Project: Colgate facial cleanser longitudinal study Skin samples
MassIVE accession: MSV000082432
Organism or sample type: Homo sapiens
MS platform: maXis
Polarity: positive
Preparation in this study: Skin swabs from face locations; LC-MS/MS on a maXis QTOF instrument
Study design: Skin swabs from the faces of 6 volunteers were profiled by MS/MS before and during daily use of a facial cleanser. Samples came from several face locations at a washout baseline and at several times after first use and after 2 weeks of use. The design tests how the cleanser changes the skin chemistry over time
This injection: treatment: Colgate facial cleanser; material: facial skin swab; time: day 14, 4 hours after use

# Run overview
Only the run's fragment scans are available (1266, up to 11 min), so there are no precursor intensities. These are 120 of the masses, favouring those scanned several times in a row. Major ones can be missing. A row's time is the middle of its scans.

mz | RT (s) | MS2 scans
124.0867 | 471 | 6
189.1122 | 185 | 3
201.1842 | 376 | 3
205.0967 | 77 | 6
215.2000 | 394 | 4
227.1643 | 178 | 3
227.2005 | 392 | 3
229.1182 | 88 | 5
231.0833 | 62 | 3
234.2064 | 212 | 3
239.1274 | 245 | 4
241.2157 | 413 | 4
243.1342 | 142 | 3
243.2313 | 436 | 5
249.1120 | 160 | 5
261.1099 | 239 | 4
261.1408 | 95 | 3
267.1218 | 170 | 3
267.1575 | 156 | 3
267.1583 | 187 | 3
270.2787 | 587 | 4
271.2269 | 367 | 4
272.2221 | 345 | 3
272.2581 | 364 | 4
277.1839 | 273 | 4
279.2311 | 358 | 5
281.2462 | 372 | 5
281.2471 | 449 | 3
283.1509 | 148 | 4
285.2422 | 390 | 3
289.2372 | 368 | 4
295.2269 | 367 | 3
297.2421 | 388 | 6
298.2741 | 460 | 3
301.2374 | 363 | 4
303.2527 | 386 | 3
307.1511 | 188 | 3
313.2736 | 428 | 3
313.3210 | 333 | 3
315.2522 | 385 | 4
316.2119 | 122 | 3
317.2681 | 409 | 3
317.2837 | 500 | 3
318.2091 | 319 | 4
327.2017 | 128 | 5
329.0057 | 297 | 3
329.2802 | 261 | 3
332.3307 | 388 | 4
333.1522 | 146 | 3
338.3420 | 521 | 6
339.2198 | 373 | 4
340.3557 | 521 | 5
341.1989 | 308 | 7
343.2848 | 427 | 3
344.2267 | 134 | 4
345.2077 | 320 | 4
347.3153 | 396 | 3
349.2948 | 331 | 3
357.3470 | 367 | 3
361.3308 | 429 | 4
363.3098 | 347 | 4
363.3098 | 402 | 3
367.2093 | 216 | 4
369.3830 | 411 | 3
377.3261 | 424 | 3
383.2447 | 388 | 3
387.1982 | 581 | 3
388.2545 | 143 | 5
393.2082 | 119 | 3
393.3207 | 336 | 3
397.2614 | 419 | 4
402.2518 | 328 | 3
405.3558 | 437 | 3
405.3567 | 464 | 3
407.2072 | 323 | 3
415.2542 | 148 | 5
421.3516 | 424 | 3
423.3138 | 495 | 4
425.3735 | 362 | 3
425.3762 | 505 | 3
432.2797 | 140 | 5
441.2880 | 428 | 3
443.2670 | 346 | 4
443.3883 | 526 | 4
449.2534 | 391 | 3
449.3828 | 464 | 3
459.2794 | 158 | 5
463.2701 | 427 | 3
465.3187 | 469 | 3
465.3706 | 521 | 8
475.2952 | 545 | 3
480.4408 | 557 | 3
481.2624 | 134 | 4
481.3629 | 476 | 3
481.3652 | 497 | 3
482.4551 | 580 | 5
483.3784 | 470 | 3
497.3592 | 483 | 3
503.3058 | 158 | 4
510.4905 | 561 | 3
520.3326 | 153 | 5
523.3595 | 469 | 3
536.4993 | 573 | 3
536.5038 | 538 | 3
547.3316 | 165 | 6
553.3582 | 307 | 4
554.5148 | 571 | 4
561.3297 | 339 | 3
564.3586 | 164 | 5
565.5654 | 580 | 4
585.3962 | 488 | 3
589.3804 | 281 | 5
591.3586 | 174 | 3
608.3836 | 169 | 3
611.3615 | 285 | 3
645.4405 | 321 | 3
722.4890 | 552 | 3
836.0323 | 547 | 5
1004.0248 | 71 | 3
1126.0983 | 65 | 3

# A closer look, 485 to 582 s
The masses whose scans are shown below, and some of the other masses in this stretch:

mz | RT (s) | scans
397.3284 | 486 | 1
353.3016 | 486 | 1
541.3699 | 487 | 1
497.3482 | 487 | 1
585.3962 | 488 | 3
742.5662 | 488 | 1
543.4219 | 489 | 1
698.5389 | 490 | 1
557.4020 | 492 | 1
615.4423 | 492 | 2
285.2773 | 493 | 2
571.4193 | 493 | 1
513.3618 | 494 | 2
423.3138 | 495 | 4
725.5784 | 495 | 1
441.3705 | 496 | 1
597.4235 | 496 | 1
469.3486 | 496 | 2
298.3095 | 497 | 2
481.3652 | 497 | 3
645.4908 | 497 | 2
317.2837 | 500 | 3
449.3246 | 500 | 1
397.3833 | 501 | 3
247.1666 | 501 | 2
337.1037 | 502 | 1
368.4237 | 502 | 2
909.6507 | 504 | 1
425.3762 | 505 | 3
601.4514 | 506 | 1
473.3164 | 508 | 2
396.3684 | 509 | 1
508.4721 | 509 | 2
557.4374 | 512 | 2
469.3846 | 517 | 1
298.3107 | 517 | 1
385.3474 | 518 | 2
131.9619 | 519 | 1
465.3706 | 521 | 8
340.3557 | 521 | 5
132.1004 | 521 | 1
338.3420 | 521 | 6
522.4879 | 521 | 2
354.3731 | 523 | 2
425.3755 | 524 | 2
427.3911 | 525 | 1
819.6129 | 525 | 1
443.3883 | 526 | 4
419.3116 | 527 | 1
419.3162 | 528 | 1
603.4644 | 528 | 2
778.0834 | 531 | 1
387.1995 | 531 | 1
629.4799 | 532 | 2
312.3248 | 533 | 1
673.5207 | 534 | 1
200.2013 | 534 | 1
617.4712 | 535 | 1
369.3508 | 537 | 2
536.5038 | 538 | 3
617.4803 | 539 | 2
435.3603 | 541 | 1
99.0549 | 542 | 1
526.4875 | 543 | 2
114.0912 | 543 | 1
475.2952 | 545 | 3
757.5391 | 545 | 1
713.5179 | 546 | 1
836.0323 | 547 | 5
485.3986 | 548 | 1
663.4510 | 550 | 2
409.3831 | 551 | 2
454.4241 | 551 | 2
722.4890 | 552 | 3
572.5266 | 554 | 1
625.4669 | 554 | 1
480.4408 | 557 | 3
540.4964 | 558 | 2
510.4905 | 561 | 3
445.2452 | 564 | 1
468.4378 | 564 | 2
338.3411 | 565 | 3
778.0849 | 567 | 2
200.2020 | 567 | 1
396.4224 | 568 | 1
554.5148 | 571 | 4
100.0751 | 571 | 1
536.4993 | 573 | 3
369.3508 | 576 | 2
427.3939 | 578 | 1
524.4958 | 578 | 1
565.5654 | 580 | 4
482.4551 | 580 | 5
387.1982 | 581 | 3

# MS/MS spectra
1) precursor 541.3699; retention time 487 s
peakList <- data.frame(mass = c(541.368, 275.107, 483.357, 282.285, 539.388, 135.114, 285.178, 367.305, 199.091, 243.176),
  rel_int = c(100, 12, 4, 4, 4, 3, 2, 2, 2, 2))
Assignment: Ion formula C28H54NaO8+; adduct and structure open. A better scan would help confirm this.

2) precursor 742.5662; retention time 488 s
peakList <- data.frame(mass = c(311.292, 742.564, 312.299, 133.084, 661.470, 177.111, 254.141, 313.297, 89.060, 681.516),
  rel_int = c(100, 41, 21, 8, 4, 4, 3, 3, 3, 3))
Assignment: [M+NH4]+ of C38H76O12; a weak lead is CCCCCCCCCCCCCCCCCC(=O)OCCOCCOCCOCCOCCOCCOCCOCCOCCOCCO or something close to it. Estimated probability 0.66. Likely class: Fatty Acyls.
Annotated peaks: 742.564 C38H80NO12+ (precursor); 311.292 C20H39O2+

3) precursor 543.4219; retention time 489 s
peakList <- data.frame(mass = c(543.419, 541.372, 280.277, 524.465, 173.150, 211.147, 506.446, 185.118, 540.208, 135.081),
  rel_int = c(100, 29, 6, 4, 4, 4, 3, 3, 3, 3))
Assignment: Fragments with one fitting formula: 135.081 C9H11O+.

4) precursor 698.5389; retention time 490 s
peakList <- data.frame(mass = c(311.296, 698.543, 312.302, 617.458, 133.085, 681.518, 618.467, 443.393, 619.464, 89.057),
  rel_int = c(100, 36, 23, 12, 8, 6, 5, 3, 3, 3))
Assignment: [M+NH4]+ of C36H72O11; a weak lead is CCCCCCCCCCCCCCCCCC(=O)OCCOCCOCCOCCOCCOCCOCCOCCOCCO or something close to it. Estimated probability 0.66. Likely class: Fatty Acyls.
Annotated peaks: 698.543 C36H76NO11+ (precursor); 681.518 C36H73O11+ (loss of NH3); 617.458 C34H65O9+; 311.296 C20H39O2+; 133.085 C6H13O3+

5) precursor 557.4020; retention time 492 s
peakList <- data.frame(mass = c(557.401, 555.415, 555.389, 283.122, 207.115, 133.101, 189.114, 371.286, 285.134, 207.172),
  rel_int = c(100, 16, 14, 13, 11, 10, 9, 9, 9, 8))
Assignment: Not annotated.

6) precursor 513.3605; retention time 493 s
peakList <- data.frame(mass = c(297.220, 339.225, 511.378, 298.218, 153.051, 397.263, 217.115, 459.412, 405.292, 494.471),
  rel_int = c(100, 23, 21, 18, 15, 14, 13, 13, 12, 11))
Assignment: Ion formula probably C32H49O5+. A better scan would help confirm this.

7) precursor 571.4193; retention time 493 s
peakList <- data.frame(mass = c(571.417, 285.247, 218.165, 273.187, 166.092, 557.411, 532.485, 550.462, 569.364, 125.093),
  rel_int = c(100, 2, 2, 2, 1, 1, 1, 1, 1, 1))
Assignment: Ion formula probably C30H60NaO8+. This ion alone may not settle the call.

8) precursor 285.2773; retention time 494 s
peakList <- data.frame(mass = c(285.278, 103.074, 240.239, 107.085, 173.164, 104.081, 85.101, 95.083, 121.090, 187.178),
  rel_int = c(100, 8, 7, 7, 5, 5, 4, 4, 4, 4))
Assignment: Ion formula probably C18H37O2+.

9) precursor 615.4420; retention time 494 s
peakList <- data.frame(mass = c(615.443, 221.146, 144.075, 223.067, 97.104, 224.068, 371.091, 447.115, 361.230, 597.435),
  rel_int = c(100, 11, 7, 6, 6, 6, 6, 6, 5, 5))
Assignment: Ion formula probably C34H63O9+. A better scan would help confirm this.

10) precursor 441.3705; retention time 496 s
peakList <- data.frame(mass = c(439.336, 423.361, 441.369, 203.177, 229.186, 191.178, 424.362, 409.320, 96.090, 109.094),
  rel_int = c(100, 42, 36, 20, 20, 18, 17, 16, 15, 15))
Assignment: Ion formula probably C30H49O2+. Some main peaks are unassigned, so the spectrum may be mixed.

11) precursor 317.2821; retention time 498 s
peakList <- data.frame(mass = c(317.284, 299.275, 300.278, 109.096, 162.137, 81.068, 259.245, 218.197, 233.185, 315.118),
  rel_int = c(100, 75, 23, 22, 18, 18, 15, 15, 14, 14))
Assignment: Ion formula probably C22H37O+.

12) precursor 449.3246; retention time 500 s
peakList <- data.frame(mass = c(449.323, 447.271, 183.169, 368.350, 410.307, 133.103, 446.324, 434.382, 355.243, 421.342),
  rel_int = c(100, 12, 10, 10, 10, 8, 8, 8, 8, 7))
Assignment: Ion formula probably C25H46NaO5+. This ion alone may not settle the call.

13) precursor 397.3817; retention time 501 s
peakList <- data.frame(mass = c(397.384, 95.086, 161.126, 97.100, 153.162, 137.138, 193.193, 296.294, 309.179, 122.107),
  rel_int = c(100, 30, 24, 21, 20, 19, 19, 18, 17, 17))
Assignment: Ion formula probably C29H49+. Some main peaks are unassigned, so the spectrum may be mixed.

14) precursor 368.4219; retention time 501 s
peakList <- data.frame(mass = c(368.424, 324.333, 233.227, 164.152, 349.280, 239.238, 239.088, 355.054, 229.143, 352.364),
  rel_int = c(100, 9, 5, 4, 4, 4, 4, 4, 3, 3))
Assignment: Ion formula probably C25H54N+. A better scan would help confirm this.

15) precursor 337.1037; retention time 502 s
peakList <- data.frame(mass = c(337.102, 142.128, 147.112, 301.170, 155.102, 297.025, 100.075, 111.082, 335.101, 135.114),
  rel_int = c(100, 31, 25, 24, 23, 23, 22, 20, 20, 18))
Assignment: Ion formula probably C18H18NaO5+. A better scan would help confirm this. Some main peaks are unassigned, so the spectrum may be mixed.

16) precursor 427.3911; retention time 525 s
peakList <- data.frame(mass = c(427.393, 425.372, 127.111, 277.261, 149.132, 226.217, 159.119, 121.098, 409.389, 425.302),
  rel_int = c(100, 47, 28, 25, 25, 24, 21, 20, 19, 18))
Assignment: Ion formula C30H51O+; adduct and structure open. A better scan would help confirm this.

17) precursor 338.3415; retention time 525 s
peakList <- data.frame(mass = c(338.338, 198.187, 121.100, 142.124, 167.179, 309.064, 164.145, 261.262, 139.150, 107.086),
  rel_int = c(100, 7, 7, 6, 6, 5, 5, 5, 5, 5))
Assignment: Ion formula probably C22H44NO+.

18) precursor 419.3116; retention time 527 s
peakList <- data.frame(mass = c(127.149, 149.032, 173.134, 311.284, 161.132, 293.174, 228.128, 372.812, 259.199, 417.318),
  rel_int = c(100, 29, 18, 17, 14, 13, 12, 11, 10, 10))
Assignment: C26H43O4+; most likely C26H42O4 as [M+H]+. No structure assigned. Estimated probability 0.70. Likely class: Benzene and substituted derivatives. A better scan would help confirm this.
Ranked candidates for C26H42O4 [M+H]+: Diisononyl phthalate, CC(C)CCCCCCOC(=O)c1ccccc1C(=O)OCCCCCCC(C)C: 0.14; Octyl decyl phthalate, CCCCCCCCCCOC(=O)c1ccccc1C(=O)OCCCCCCCC: 0.03; bis(3,4,4-trimethylhexyl) benzene-1,2-dicarboxylate, CCC(C)(C)C(C)CCOC(=O)c1ccccc1C(=O)OCCC(C)C(C)(C)CC: 0.03; something else: 0.80
Annotated peaks: 293.174 C17H25O4+; 161.132 C12H17+; 127.149 C9H19+

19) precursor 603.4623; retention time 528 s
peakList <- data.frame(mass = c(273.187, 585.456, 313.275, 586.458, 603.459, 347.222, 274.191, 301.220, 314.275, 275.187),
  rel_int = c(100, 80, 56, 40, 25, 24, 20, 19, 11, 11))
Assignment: Ion formula probably C37H63O6+. A better scan would help confirm this. Estimated probability 0.75.
Annotated peaks: 603.459 C37H63O6+ (precursor); 347.222 C21H31O4+; 313.275 C19H37O3+; 273.187 C18H25O2+

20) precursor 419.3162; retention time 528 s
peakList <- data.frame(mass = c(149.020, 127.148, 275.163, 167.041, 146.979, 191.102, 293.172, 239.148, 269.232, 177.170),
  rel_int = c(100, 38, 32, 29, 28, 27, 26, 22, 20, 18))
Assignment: Ion formula C26H43O4+; adduct and structure open. A better scan would help confirm this. Some main peaks are unassigned, so the spectrum may be mixed.

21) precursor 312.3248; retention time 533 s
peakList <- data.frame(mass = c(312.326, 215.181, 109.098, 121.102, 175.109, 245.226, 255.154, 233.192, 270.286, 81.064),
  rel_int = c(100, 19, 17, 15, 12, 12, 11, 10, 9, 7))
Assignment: Ion formula probably C20H42NO+. A better scan would help confirm this.

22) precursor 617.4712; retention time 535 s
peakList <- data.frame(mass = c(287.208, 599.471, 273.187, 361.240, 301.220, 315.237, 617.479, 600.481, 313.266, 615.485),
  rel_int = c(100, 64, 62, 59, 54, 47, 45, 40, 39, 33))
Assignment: Ion formula probably C38H65O6+. A better scan would help confirm this. Some main peaks are unassigned, so the spectrum may be mixed.

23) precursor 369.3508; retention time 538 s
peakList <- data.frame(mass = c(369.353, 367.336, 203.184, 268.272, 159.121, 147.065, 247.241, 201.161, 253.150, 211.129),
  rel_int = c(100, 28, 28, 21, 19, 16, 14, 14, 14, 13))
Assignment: Ion formula probably C27H45+.

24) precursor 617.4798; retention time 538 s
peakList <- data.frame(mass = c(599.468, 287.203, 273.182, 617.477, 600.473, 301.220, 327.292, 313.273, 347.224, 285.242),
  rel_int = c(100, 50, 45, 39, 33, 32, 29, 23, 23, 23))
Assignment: Ion formula probably C38H65O6+.
Annotated peaks: 617.477 C38H65O6+ (precursor); 599.468 C38H63O5+ (loss of H2O); 347.224 C21H31O4+; 313.273 C19H37O3+; 285.242 C17H33O3+; 273.182 C18H25O2+

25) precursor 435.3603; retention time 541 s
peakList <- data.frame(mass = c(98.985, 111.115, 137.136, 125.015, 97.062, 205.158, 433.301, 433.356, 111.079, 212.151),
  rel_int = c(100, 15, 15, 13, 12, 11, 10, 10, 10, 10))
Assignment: Ion formula probably C24H52O4P+. Estimated probability 0.79. Likely class: Organic phosphoric acids and derivatives.
Ranked candidates for C24H51O4P [M+H]+: Tris(2-ethylhexyl)phosphate, CCCCC(CC)COP(=O)(OCC(CC)CCCC)OCC(CC)CCCC: 0.43; something else: 0.57
Annotated peaks: 205.158 C14H21O+; 111.079 C7H11O+; 98.985 H4O4P+

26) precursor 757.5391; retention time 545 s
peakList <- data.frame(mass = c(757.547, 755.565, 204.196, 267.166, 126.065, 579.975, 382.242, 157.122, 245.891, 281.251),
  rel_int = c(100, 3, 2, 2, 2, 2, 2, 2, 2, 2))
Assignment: Ion formula probably C40H78NaO11+. This ion alone may not settle the call.

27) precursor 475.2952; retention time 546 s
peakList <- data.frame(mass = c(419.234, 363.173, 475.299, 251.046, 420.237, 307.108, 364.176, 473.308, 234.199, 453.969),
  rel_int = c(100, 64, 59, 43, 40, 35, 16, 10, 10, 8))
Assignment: C28H44O4P+; most likely C28H43O4P as [M+H]+. No structure assigned. Estimated probability 0.79. Likely class: Organic phosphoric acids and derivatives.
Annotated peaks: 475.299 C28H44O4P+ (precursor); 419.234 C24H36O4P+ (loss of C4H8); 363.173 C20H28O4P+; 307.108 C16H20O4P+; 251.046 C12H12O4P+

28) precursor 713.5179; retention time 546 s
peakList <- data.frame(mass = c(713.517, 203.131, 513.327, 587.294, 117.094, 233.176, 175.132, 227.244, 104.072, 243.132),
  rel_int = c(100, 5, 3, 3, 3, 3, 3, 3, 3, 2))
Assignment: Ion formula probably C38H74NaO10+. This ion alone may not settle the call.

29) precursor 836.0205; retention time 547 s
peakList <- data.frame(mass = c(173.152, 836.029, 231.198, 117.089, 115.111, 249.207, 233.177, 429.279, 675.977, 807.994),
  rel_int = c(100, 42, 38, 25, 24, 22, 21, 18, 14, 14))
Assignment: Mass differences fit C2H4 to 807.994.

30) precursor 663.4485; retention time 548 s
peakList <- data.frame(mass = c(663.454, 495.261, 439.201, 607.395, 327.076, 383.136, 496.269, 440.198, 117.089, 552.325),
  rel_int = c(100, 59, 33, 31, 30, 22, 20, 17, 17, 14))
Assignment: Ion formula C42H64O4P+; adduct and structure open. A better scan would help confirm this.

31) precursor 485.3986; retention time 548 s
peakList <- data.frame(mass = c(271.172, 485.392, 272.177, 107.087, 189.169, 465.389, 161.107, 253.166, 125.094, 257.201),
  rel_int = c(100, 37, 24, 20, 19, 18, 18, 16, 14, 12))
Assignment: Ion formula probably C30H54NaO3+. This ion alone may not settle the call. Some main peaks are unassigned, so the spectrum may be mixed.

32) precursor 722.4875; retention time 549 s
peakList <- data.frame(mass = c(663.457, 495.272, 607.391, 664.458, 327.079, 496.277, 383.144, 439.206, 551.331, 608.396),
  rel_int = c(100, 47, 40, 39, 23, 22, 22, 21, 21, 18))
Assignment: Ion formula probably C44H69NO5P+. Estimated probability 0.58.
Annotated peaks: 663.457 C42H64O4P+ (loss of C2H5NO); 607.391 C38H56O4P+; 551.331 C34H48O4P+; 439.206 C26H32O4P+

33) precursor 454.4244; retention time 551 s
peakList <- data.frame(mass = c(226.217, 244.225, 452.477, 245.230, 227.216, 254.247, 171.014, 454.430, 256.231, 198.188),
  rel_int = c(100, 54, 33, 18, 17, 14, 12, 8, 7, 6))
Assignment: Ion formula probably C28H56NO3+. A better scan would help confirm this. Some main peaks are unassigned, so the spectrum may be mixed.

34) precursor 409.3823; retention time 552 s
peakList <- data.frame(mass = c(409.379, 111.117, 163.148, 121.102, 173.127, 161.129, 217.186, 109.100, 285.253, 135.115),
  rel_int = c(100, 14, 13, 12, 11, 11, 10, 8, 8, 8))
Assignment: Ion formula probably C30H49+.

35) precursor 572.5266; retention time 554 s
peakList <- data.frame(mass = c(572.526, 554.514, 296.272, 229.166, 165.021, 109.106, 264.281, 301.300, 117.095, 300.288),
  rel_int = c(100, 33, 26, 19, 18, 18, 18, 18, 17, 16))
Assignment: Ion formula probably C34H70NO5+. A better scan would help confirm this.

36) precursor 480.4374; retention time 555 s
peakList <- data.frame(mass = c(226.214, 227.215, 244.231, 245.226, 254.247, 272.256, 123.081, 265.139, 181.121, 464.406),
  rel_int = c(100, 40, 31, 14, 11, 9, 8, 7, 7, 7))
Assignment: Ion formula probably C30H58NO3+. A better scan would help confirm this. Estimated probability 0.82.
Annotated peaks: 464.406 C29H54NO3+ (loss of CH4); 254.247 C16H32NO+; 245.226 C18H29+; 226.214 C14H28NO+; 181.121 C11H17O2+; 123.081 C8H11O+

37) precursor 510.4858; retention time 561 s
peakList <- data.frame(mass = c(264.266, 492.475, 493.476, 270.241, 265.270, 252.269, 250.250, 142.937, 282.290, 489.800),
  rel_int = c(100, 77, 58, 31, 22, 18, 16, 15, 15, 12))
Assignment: Ion formula C32H64NO3+; adduct and structure open. Some main peaks are unassigned, so the spectrum may be mixed.

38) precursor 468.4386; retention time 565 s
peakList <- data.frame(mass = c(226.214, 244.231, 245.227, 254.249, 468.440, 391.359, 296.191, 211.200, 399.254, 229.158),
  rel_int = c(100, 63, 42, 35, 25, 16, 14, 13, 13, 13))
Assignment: Ion formula probably C29H58NO3+. A better scan would help confirm this. Some main peaks are unassigned, so the spectrum may be mixed.

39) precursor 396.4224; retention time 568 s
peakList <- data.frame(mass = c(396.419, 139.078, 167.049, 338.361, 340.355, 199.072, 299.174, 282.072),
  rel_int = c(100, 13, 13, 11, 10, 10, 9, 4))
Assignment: Ion formula probably C26H54NO+. A better scan would help confirm this.

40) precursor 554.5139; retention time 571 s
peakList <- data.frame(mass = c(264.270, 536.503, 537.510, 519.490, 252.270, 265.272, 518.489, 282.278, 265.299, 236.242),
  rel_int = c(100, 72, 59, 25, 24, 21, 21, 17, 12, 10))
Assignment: Ion formula C34H68NO4+; adduct and structure open. A better scan would help confirm this. Estimated probability 0.98.
Annotated peaks: 536.503 C34H66NO3+ (loss of H2O); 518.489 C34H64NO2+ (loss of 2 H2O); 282.278 C18H36NO+; 252.270 C17H34N+

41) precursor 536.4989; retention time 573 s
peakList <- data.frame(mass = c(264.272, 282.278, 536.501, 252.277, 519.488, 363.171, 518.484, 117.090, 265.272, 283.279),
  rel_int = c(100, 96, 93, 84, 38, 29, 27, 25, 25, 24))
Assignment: Ion formula probably C34H66NO3+. Some main peaks are unassigned, so the spectrum may be mixed.

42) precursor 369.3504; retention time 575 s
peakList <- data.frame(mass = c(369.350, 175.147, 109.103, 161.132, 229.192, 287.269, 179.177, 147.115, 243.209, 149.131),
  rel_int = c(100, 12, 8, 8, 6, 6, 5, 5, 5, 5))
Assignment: Ion formula C27H45+; adduct and structure open.

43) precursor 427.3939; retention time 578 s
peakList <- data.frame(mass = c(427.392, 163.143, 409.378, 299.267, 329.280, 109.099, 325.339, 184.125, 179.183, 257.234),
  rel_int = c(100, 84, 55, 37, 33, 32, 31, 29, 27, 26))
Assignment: Ion formula probably C30H51O+.

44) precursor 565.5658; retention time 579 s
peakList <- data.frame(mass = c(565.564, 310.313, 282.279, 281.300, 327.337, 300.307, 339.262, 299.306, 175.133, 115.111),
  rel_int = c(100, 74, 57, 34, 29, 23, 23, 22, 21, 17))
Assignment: Ion formula probably C36H73N2O2+.

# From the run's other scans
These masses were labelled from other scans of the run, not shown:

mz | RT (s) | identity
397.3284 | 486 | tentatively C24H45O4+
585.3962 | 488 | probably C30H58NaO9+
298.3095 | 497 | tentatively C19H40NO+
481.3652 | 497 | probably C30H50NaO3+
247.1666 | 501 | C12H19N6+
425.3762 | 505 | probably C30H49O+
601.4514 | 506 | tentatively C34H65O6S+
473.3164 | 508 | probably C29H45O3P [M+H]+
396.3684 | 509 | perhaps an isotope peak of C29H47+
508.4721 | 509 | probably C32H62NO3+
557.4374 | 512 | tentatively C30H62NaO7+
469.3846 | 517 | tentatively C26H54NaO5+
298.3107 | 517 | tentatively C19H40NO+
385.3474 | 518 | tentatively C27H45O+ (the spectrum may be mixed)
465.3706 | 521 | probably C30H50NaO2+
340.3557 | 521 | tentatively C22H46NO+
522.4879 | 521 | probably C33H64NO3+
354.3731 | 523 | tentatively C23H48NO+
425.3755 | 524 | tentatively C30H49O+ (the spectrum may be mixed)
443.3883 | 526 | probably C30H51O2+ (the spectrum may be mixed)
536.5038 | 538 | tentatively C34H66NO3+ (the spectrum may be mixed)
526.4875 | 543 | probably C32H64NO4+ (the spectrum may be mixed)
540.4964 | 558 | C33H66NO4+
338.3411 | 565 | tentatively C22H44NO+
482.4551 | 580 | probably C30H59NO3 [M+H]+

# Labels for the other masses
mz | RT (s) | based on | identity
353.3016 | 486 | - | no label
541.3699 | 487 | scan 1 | probably C28H54NaO8+
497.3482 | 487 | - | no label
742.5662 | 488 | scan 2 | tentatively CCCCCCCCCCCCCCCCCC(=O)OCCOCCOCCOCCOCCOCCOCCOCCOCCOCCO or an isomer, C38H76O12 [M+NH4]+, usually a lab contaminant
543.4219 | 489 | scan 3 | no label
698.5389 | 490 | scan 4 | tentatively CCCCCCCCCCCCCCCCCC(=O)OCCOCCOCCOCCOCCOCCOCCOCCOCCO or an isomer, C36H72O11 [M+NH4]+, usually a lab contaminant
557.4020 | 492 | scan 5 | no label
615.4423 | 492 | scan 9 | tentatively C34H63O9+
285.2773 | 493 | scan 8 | tentatively C18H37O2+
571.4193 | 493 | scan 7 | tentatively C30H60NaO8+
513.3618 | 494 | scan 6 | tentatively C32H49O5+
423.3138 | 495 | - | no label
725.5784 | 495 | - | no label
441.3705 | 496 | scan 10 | tentatively C30H49O2+ (the spectrum may be mixed)
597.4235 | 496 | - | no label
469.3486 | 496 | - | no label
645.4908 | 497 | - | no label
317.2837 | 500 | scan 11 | tentatively C22H37O+
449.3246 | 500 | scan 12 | tentatively C25H46NaO5+
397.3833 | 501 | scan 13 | tentatively C29H49+ (the spectrum may be mixed)
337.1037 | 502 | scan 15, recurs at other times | tentatively C18H18NaO5+ (the spectrum may be mixed) (perhaps background, or a peak's tail)
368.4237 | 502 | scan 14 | tentatively C25H54N+
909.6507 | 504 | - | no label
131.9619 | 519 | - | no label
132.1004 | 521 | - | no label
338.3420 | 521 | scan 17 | tentatively C22H44NO+
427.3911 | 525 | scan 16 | probably C30H51O+
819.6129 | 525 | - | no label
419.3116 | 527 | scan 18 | probably C26H42O4 [M+H]+
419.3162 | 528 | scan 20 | probably C26H43O4+ (the spectrum may be mixed)
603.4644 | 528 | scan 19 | tentatively C37H63O6+
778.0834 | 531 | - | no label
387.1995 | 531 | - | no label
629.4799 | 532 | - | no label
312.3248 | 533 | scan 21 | tentatively C20H42NO+
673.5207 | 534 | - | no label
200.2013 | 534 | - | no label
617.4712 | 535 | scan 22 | tentatively C38H65O6+ (the spectrum may be mixed)
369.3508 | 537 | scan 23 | tentatively C27H45+
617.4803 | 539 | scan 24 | tentatively C38H65O6+
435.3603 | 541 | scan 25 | tentatively C24H52O4P+
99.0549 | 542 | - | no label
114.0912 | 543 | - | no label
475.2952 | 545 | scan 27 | probably C28H43O4P [M+H]+
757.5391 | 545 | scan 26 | tentatively C40H78NaO11+
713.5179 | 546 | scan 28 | tentatively C38H74NaO10+
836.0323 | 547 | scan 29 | no label
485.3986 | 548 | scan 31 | tentatively C30H54NaO3+ (the spectrum may be mixed)
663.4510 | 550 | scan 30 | probably C42H64O4P+
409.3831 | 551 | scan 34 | tentatively C30H49+
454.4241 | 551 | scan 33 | tentatively C28H56NO3+ (the spectrum may be mixed)
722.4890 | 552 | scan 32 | tentatively C44H69NO5P+
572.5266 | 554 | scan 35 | tentatively C34H70NO5+
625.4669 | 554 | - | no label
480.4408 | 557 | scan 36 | tentatively C30H58NO3+
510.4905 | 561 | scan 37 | probably C32H64NO3+ (the spectrum may be mixed)
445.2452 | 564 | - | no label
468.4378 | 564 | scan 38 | tentatively C29H58NO3+ (the spectrum may be mixed)
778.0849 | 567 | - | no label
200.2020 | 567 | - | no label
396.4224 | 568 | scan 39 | tentatively C26H54NO+
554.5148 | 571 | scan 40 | probably C34H68NO4+
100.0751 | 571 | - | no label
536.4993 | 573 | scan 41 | tentatively C34H66NO3+ (the spectrum may be mixed)
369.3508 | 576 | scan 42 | probably C27H45+
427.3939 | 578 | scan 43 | tentatively C30H51O+
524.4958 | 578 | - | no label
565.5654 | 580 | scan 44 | tentatively C36H73N2O2+
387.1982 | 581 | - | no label